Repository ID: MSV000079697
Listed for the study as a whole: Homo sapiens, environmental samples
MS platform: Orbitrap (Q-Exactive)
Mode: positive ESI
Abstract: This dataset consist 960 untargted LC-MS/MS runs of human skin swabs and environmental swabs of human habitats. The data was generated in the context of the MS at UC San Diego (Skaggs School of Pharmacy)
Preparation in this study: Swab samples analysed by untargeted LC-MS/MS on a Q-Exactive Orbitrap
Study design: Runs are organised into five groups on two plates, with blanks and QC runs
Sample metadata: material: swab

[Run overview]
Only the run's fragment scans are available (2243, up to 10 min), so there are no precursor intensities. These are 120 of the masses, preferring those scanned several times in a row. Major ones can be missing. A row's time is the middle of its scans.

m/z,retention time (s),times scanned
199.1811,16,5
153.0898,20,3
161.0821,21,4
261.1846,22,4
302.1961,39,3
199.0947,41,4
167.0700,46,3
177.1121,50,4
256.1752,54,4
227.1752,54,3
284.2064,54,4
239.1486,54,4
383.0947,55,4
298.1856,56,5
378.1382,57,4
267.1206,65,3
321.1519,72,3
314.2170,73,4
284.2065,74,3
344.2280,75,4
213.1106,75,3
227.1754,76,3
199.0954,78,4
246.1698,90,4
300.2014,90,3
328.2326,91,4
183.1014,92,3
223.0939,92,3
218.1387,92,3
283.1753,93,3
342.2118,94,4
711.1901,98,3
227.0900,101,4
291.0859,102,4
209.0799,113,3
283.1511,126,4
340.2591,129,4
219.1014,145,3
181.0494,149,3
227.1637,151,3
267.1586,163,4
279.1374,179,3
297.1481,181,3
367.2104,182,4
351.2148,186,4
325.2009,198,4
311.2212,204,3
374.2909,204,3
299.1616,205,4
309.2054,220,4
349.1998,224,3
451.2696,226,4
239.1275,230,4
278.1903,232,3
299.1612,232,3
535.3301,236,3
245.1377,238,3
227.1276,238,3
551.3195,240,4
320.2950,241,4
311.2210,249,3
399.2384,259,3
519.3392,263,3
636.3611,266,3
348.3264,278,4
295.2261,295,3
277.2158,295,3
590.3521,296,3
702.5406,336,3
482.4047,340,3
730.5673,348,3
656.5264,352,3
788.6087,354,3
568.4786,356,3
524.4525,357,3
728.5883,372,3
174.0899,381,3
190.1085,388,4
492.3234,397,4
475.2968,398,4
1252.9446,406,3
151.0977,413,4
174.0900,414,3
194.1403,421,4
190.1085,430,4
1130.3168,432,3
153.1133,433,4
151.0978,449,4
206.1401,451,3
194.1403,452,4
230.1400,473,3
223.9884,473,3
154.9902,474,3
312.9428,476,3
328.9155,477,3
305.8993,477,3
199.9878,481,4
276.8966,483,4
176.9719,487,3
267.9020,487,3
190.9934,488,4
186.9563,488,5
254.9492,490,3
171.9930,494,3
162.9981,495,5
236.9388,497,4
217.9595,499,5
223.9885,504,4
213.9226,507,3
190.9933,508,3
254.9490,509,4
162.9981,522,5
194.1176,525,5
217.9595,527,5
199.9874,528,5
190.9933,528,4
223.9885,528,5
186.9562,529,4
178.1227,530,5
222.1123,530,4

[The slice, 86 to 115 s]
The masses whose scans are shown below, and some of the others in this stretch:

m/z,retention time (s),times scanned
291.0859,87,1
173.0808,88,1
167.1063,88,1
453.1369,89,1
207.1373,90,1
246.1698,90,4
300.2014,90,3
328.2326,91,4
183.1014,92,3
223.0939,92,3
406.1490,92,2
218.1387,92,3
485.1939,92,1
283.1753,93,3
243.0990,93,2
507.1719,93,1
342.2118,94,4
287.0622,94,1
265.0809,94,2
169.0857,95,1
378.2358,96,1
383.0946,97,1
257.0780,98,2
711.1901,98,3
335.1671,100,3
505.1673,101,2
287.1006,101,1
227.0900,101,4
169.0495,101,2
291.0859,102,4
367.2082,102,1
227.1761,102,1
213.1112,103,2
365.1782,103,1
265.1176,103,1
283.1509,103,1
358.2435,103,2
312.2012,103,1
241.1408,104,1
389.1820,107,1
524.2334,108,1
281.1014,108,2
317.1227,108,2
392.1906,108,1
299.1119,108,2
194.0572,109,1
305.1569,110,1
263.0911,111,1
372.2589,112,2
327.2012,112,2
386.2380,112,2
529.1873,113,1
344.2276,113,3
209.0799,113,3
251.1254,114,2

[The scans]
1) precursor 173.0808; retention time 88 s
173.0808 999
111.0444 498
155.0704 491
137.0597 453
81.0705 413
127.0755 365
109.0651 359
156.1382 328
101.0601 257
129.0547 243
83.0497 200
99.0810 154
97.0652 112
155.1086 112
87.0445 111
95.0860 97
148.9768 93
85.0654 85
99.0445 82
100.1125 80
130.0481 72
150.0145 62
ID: Ion formula C8H13O4+; adduct and structure open. (p = 0.97).
Peaks: 81.0705 C6H9+ (C2H4O4 lost) | 83.0497 C5H7O+ (C3H6O3 lost) | 85.0654 C5H9O+ (C3H4O3 lost) | 87.0445 C4H7O2+ (C4H6O2 lost) | 95.0860 C7H11+ (CH2O4 lost) | 97.0652 C6H9O+ (C2H4O3 lost) | 99.0445 C5H7O2+ (C3H6O2 lost) | 99.0810 C6H11O+ (C2H2O3 lost) | 101.0601 C5H9O2+ (C3H4O2 lost) | 109.0651 C7H9O+ (CH2O2 + H2O lost) | 111.0444 C6H7O2+ (C2H6O2 lost) | 127.0755 C7H11O2+ (CH2O2 lost) | 129.0547 C6H9O3+ (C2H4O lost) | 137.0597 C8H9O2+ (2 H2O lost) | 155.0704 C8H11O3+ (H2O lost) | 173.0808 precursor

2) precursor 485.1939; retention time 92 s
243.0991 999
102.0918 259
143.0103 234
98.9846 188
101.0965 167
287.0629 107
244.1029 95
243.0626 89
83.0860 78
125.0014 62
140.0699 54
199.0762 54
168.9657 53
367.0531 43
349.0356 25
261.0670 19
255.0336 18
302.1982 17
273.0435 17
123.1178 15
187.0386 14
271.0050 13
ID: Possibly a dimer of the ion at 243.0991. Small ions: 102.0918 C5H12NO+, 101.0965 C6H13O+, 83.0860 C6H11+. No confident formula. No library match.

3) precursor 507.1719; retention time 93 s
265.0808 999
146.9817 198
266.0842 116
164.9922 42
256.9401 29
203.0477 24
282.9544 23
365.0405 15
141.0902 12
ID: Tentative composition C16H38NaO12P2+. (p = 0.65).
Peaks: 164.9922 C2H7NaO5P+ | 265.0808 C8H19NaO6P+

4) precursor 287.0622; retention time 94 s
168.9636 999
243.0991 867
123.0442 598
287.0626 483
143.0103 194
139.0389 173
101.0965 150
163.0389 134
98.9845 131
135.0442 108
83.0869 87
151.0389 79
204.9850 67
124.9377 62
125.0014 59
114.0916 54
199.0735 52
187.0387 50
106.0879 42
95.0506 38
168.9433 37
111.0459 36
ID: Likely metal adduct ion. (p = 0.50)

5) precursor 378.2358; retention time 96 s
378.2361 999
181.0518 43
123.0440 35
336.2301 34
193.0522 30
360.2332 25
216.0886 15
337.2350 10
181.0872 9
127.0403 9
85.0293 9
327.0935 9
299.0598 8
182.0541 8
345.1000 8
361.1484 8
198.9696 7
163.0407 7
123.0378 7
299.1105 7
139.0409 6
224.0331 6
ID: Tentative composition C18H33N3NaO4+. This scan alone may not settle the call.

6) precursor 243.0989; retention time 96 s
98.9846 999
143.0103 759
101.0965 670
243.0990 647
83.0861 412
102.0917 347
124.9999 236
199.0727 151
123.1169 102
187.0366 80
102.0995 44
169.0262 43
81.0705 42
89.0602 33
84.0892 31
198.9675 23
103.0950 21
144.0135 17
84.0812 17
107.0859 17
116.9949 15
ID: Tentatively 2-butoxyethyl 2-hydroxyethyl hydrogen phosphate, CCCCOCCOP(=O)(O)OCCO (C8H19O6P, [M+H]+). (p = 0.63). Class: Organic phosphoric acids and derivatives.
Peaks: 81.0705 C6H9+ | 83.0861 C6H11+ | 98.9846 H4O4P+ (C8H16O2 lost) | 101.0965 C6H13O+ (C2H7O5P lost) | 124.9999 C2H6O4P+ (C6H14O2 lost) | 143.0103 C2H8O5P+ (C6H12O lost) | 169.0262 C4H10O5P+ (C4H10O lost) | 187.0366 C4H12O6P+ (C4H8 lost) | 199.0727 C6H16O5P+ (C2H4O lost) | 243.0990 precursor
Chance of each structure for C8H19O6P [M+H]+: 2-butoxyethyl 2-hydroxyethyl hydrogen phosphate, CCCCOCCOP(=O)(O)OCCO (63%) | other (37%)

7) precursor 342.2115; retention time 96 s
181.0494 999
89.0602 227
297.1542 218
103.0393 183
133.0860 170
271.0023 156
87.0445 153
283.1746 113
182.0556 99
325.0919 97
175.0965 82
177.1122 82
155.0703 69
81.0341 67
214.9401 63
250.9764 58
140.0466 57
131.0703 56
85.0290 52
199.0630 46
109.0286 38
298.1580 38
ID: Likely formula C14H28O8 ([M+NH4]+, ion C14H32NO8+). (p = 0.95).
Peaks: 81.0341 C5H5O+ | 85.0290 C4H5O2+ | 87.0445 C4H7O2+ | 89.0602 C4H9O2+ | 103.0393 C4H7O3+ | 131.0703 C6H11O3+ | 155.0703 C8H11O3+ | 175.0965 C8H15O4+ | 177.1122 C8H17O4+ (C6H15NO4 lost) | 181.0494 C9H9O4+ | 283.1746 C12H27O7+ (C2H5NO lost) | 297.1542 C12H25O8+ (C2H7N lost)

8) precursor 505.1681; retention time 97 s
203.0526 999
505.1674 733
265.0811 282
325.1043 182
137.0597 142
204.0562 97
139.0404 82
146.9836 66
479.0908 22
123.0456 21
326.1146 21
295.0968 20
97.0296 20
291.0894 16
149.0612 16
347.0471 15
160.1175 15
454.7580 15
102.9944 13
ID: [M+Na]+ of C23H30O11; a weak lead is Hovetrichoside A, COc1cc(C(CO)C(OC2OC(CO)C(O)C(O)C2O)c2ccc(O)c(OC)c2)ccc1O or something close to it. This scan alone may not settle the call. (p = 0.52).
Peaks: 137.0597 C8H9O2+ | 203.0526 C6H12NaO6+ | 325.1043 C17H18NaO5+ (C6H12O6 lost) | 505.1674 precursor

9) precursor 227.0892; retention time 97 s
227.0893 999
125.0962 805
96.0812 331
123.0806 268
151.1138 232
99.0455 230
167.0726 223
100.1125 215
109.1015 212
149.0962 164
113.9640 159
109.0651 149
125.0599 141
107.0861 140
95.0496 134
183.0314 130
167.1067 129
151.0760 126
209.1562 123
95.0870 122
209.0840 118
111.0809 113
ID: Ion formula C9H16NaO5+; adduct and structure open. Another ion of the same compound would help confirm this.

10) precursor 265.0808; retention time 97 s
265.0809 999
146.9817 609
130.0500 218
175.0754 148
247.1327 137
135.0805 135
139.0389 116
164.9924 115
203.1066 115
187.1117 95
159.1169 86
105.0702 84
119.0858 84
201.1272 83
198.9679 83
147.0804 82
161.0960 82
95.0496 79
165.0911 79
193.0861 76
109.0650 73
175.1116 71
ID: Elutes with scan 6, and the two masses fit one molecule, C8H19O6P, as [M+H]+ there and [M+Na]+ here. So this ion is probably C8H19NaO6P+.

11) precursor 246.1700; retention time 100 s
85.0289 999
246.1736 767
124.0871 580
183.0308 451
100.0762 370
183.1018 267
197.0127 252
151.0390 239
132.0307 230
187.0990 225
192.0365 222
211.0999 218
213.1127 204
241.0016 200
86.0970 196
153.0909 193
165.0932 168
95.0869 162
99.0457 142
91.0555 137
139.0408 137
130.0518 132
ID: Small ions: 124.0871 C6H10N3+, 100.0762 C5H10NO+, 86.0970 C5H12N+, 85.0289 C4H5O2+. Often a marker: 86.0970 (leucine or isoleucine immonium); isomers are possible. No confident formula. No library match.

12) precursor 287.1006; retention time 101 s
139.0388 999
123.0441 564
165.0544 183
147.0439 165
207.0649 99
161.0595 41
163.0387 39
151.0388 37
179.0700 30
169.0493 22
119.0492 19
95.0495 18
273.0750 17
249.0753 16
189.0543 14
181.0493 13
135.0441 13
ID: [M+Na]+ of C13H16N2O4, probably Phenylacetylglutamine, NC(=O)CCC(NC(=O)Cc1ccccc1)C(=O)O. Another ion of the same compound would help confirm this. (p = 0.87).
Peaks: 123.0441 C7H7O2+ (C6H9N2NaO2 lost) | 139.0388 C7H7O3+ (C6H9N2NaO lost) | 147.0439 C9H7O2+ (C4H9N2NaO2 lost) | 161.0595 C10H9O2+ (C3H7N2NaO2 lost) | 165.0544 C9H9O3+ (C4H7N2NaO lost) | 207.0649 C11H11O4+ (C2H5N2Na lost)

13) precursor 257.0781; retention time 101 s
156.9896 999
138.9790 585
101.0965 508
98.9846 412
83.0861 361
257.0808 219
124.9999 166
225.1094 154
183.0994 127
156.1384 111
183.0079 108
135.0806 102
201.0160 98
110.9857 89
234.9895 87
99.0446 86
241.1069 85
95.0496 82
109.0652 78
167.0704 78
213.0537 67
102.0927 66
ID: Tentative composition C13H14NaO4+. Another ion of the same compound would help confirm this. (p = 0.67).
Peaks: 83.0861 C6H11+ (C7H3NaO4 lost) | 95.0496 C6H7O+ (C7H7NaO3 lost) | 99.0446 C5H7O2+ (C8H7NaO2 lost) | 109.0652 C7H9O+ (C6H5NaO3 lost) | 135.0806 C9H11O+ (C4H3NaO3 lost) | 167.0704 C9H11O3+ (C4H3NaO lost) | 201.0160 C9H6NaO4+ (C4H8 lost) | 257.0808 precursor

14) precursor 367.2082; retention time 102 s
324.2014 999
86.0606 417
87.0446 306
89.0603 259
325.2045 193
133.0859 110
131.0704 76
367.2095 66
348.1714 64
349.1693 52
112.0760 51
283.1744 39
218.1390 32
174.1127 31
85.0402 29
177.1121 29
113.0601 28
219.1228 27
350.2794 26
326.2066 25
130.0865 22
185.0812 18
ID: Small ions: 131.0704 C6H11O3+, 112.0760 C6H10NO+, 89.0603 C4H9O2+, 87.0446 C4H7O2+, 86.0606 C4H8NO+. Often a marker: 89.0603 (polyethylene glycol unit); isomers are possible. No confident formula. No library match.

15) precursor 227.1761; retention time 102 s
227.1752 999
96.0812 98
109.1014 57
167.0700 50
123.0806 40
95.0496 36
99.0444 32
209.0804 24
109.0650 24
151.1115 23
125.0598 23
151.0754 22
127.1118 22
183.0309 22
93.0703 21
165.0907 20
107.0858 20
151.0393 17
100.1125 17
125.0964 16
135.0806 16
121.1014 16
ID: Tentative composition C12H23N2O2+. (p = 0.80).
Peaks: 93.0703 C7H9+ (C5H14N2O2 lost) | 95.0496 C6H7O+ (C6H16N2O lost) | 96.0812 C6H10N+ (C6H13NO2 lost) | 99.0444 C5H7O2+ (C7H16N2 lost) | 100.1125 C6H14N+ (C6H9NO2 lost) | 107.0858 C8H11+ (C4H12N2O2 lost) | 109.0650 C7H9O+ (C5H14N2O lost) | 109.1014 C8H13+ (C4H10N2O2 lost) | 121.1014 C9H13+ (C3H10N2O2 lost) | 123.0806 C8H11O+ (C4H12N2O lost) | 125.0598 C7H9O2+ (C5H14N2 lost) | 125.0964 C8H13O+ (C4H10N2O lost) | 127.1118 C8H15O+ (C4H8N2O lost) | 135.0806 C9H11O+ | 151.1115 C10H15O+ (C2H8N2O lost) | 227.1752 precursor

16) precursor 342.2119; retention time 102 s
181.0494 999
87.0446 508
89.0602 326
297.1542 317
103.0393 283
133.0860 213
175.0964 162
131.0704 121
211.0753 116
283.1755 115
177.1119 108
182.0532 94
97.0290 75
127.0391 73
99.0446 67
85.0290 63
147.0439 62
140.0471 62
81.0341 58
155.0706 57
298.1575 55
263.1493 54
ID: Tentative composition C14H32NO8+. (p = 0.67).
Peaks: 81.0341 C5H5O+ | 85.0290 C4H5O2+ | 87.0446 C4H7O2+ | 89.0602 C4H9O2+ | 97.0290 C5H5O2+ | 99.0446 C5H7O2+ | 103.0393 C4H7O3+ | 127.0391 C6H7O3+ | 131.0704 C6H11O3+ | 147.0439 C9H7O2+ | 155.0706 C8H11O3+ | 175.0964 C8H15O4+ | 177.1119 C8H17O4+ (C6H15NO4 lost) | 181.0494 C9H9O4+ | 263.1493 C12H23O6+ | 283.1755 C12H27O7+ (C2H5NO lost) | 297.1542 C12H25O8+ (C2H7N lost)

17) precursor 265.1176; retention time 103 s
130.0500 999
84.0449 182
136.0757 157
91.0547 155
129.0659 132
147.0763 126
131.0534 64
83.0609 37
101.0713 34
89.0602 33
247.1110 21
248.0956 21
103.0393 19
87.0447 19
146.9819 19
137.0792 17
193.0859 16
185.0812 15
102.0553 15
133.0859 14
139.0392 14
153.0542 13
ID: Elutes with scan 12, and the two masses fit one molecule, C13H16N2O4, as [M+Na]+ there and [M+H]+ here. [M+H]+ of Phenylacetylglutamine (C13H16N2O4); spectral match. NC(=O)CCC(NC(=O)Cc1ccccc1)C(=O)O.
Peaks: 83.0609 C4H7N2+ (C9H10O4 lost) | 84.0449 C4H6NO+ (C9H11NO3 lost) | 91.0547 C7H7+ benzyl/tropylium | 101.0713 C4H9N2O+ (C9H8O3 lost) | 102.0553 C4H8NO2+ (C9H9NO2 lost) | 129.0659 C5H9N2O2+ (C8H8O2 lost) | 130.0500 C5H8NO3+ (C8H9NO lost) | 136.0757 C8H10NO+ (C5H7NO3 lost) | 147.0763 C5H11N2O3+ (C8H6O lost)

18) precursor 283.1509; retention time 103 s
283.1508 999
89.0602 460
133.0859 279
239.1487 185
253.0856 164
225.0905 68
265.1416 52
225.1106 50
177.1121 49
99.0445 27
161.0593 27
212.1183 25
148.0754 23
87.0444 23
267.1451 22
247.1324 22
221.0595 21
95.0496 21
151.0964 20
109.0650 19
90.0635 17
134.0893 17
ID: Tentative composition C13H24NaO5+. (p = 0.53).
Peaks: 87.0444 C4H7O2+ (C9H17NaO3 lost) | 89.0602 C4H9O2+ (C9H15NaO3 lost) | 95.0496 C6H7O+ | 99.0445 C5H7O2+ (C8H17NaO3 lost) | 109.0650 C7H9O+ | 151.0964 C6H15O4+ (C7H9NaO lost) | 177.1121 C8H17O4+ (C5H7NaO lost) | 225.1106 C10H18NaO4+ (C3H6O lost) | 265.1416 C13H22NaO4+ (H2O lost) | 283.1508 precursor

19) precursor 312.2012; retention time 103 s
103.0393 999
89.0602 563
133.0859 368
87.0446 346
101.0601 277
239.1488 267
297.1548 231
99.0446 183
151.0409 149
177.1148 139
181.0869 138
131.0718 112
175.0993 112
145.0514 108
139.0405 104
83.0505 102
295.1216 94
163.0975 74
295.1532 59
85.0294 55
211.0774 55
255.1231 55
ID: Likely formula C13H26O7 ([M+NH4]+, ion C13H30NO7+). (p = 0.92).
Peaks: 85.0294 C4H5O2+ | 87.0446 C4H7O2+ | 89.0602 C4H9O2+ | 99.0446 C5H7O2+ | 101.0601 C5H9O2+ | 103.0393 C4H7O3+ | 163.0975 C7H15O4+ (C6H15NO3 lost) | 177.1148 C11H15NO+• | 181.0869 C10H13O3+ | 239.1488 C10H23O6+ (C3H7NO lost)

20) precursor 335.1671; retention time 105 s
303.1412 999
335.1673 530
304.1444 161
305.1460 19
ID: Tentative composition C13H28NaO8+. Another ion of the same compound would help confirm this. (p = 0.70).
Peaks: 303.1412 C12H24NaO7+ (CH4O lost) | 335.1673 precursor

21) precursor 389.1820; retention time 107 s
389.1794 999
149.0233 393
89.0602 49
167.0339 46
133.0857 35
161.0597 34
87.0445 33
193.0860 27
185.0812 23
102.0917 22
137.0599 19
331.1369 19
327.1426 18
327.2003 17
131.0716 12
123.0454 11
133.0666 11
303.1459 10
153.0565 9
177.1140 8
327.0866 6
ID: Small ions: 102.0917 C5H12NO+, 89.0602 C4H9O2+, 87.0445 C4H7O2+. No confident formula. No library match.

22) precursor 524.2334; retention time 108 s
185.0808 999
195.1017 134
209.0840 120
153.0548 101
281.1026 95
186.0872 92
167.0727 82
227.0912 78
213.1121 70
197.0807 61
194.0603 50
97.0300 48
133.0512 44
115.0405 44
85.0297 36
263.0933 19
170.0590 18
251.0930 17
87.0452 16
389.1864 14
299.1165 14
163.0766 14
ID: Level 3: related to the [M+NH4]+ ion of Kelampayoside A, COc1cc(OC2OC(COC3OCC(O)(CO)C3O)C(O)C(O)C2O)cc(OC)c1OC, with +C2H4 (+28.0313 Da). So [M+NH4]+ of C22H34O13. Treat the relationship as a lead only.
Peaks: 153.0548 C8H9O3+ | 185.0808 C9H13O4+ | 194.0603 C13H8NO+ | 195.1017 C11H15O3+ | 197.0807 C10H13O4+ | 209.0840 C14H11NO+• | 213.1121 C11H17O4+ | 227.0912 C11H15O5+ | 281.1026 C14H17O6+

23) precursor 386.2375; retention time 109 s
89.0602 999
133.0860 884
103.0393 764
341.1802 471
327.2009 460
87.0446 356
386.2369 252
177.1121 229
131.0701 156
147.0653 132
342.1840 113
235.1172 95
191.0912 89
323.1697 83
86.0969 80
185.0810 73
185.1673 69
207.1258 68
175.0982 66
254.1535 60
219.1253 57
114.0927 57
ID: Likely formula C16H32O9 ([M+NH4]+, ion C16H36NO9+). (p = 0.96).
Peaks: 87.0446 C4H7O2+ | 89.0602 C4H9O2+ | 103.0393 C4H7O3+ | 131.0701 C6H11O3+ | 147.0653 C6H11O4+ | 177.1121 C8H17O4+ | 185.0810 C9H13O4+ | 191.0912 C8H15O5+ | 323.1697 C14H27O8+ | 327.2009 C14H31O8+ (C2H5NO lost) | 341.1802 C14H29O9+ (C2H7N lost) | 386.2369 precursor
Chance of each structure for C16H32O9 [M+NH4]+: CCOC(=O)COCCOCCOCCOCCOCCOCCO (14%) | other (86%)

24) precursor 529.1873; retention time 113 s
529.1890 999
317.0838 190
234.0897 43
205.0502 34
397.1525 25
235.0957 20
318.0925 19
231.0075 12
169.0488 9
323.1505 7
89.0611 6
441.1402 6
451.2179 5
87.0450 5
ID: Likely formula C22H34O13 ([M+Na]+, ion C22H34NaO13+). (p = 0.94).
Peaks: 169.0488 C8H9O4+ | 205.0502 C11H9O4+ | 234.0897 C13H14O4+• | 317.0838 C11H18NaO9+ | 529.1890 precursor

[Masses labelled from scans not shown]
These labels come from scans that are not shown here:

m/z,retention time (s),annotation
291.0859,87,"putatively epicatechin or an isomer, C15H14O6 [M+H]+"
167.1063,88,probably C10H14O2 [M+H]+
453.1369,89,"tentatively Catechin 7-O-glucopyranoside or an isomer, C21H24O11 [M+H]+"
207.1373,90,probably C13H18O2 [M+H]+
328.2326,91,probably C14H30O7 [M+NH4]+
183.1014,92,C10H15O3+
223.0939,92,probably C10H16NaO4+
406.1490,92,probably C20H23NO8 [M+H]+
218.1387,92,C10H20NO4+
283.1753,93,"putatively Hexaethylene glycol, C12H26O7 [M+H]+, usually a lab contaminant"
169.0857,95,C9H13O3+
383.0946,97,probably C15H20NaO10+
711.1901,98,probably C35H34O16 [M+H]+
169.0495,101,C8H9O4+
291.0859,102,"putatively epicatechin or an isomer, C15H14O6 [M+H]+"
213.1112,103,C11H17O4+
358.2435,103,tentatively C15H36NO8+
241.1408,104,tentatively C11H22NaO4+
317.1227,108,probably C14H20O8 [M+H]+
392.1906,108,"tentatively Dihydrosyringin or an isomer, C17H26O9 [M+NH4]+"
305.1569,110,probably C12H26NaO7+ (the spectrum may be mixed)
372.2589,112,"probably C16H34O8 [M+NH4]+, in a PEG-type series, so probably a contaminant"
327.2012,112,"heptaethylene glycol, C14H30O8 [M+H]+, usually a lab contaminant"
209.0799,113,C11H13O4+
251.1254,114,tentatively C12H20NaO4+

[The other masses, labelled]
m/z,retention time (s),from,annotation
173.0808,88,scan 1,C8H13O4+
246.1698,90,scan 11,unknown
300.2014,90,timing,"probably [M+NH4]+ of the molecule that gives 283.1753 (putatively Hexaethylene glycol), usually a lab contaminant"
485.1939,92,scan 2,unknown
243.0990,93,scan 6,"tentatively 2-butoxyethyl 2-hydroxyethyl hydrogen phosphate, C8H19O6P [M+H]+, usually a lab contaminant"
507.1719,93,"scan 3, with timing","probably [2M+Na]+ of the molecule that gives 243.0990 (C8H19O6P), usually a lab contaminant"
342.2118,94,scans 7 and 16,"probably C14H28O8 [M+NH4]+, in a PEG-type series, so probably a contaminant"
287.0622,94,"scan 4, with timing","probably [M+2Na-H]+ of the molecule that gives 243.0990 (C8H19O6P), usually a lab contaminant"
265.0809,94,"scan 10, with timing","probably [M+Na]+ of the molecule that gives 243.0990 (C8H19O6P), usually a lab contaminant"
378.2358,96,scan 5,tentatively C18H33N3NaO4+
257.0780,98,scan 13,tentatively C13H14NaO4+
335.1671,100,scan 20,tentatively C13H28NaO8+
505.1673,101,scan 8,"tentatively Hovetrichoside A or an isomer, C23H30O11 [M+Na]+"
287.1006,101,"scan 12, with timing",probably [M+Na]+ of the molecule that gives 265.1176 (putatively Phenylacetylglutamine)
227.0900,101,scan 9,probably C9H16NaO5+
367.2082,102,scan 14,unknown
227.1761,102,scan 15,tentatively C12H23N2O2+
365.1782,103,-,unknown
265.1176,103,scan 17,"putatively Phenylacetylglutamine, C13H16N2O4 [M+H]+"
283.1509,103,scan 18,tentatively C13H24NaO5+
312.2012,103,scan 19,probably C13H26O7 [M+NH4]+
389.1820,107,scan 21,unknown
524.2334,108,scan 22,probably C22H34O13 [M+NH4]+
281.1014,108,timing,probably [M+H-2H2O]+ of the molecule that gives 317.1227 (C14H20O8)
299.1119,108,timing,probably [M+H-H2O]+ of the molecule that gives 317.1227 (C14H20O8)
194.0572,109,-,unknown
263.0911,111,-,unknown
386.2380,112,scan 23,"probably C16H32O9 [M+NH4]+, in a PEG-type series, so probably a contaminant"
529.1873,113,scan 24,probably C22H34O13 [M+Na]+
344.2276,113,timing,"probably [M+NH4]+ of the molecule that gives 327.2012 (heptaethylene glycol), usually a lab contaminant"

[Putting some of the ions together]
- At 93 s, 2 masses probably come from one molecule, putatively Hexaethylene glycol (C12H26O7), usually a lab contaminant: 283.1753 [M+H]+ and 300.2014 [M+NH4]+.
- At 93 s, 4 masses probably come from one molecule, tentatively 2-butoxyethyl 2-hydroxyethyl hydrogen phosphate (C8H19O6P), usually a lab contaminant: 243.0990 [M+H]+, 265.0809 [M+Na]+, 287.0622 [M+2Na-H]+ and 507.1719 [2M+Na]+.
- At 103 s, 2 masses probably come from one molecule, putatively Phenylacetylglutamine (C13H16N2O4): 265.1176 [M+H]+ and 287.1006 [M+Na]+.
- At 108 s, 3 masses probably come from one molecule, C14H20O8: 317.1227 [M+H]+, 299.1119 [M+H-H2O]+ and 281.1014 [M+H-2H2O]+.
- At 112 s, 2 masses probably come from one molecule, heptaethylene glycol (C14H30O8), usually a lab contaminant: 327.2012 [M+H]+ and 344.2276 [M+NH4]+.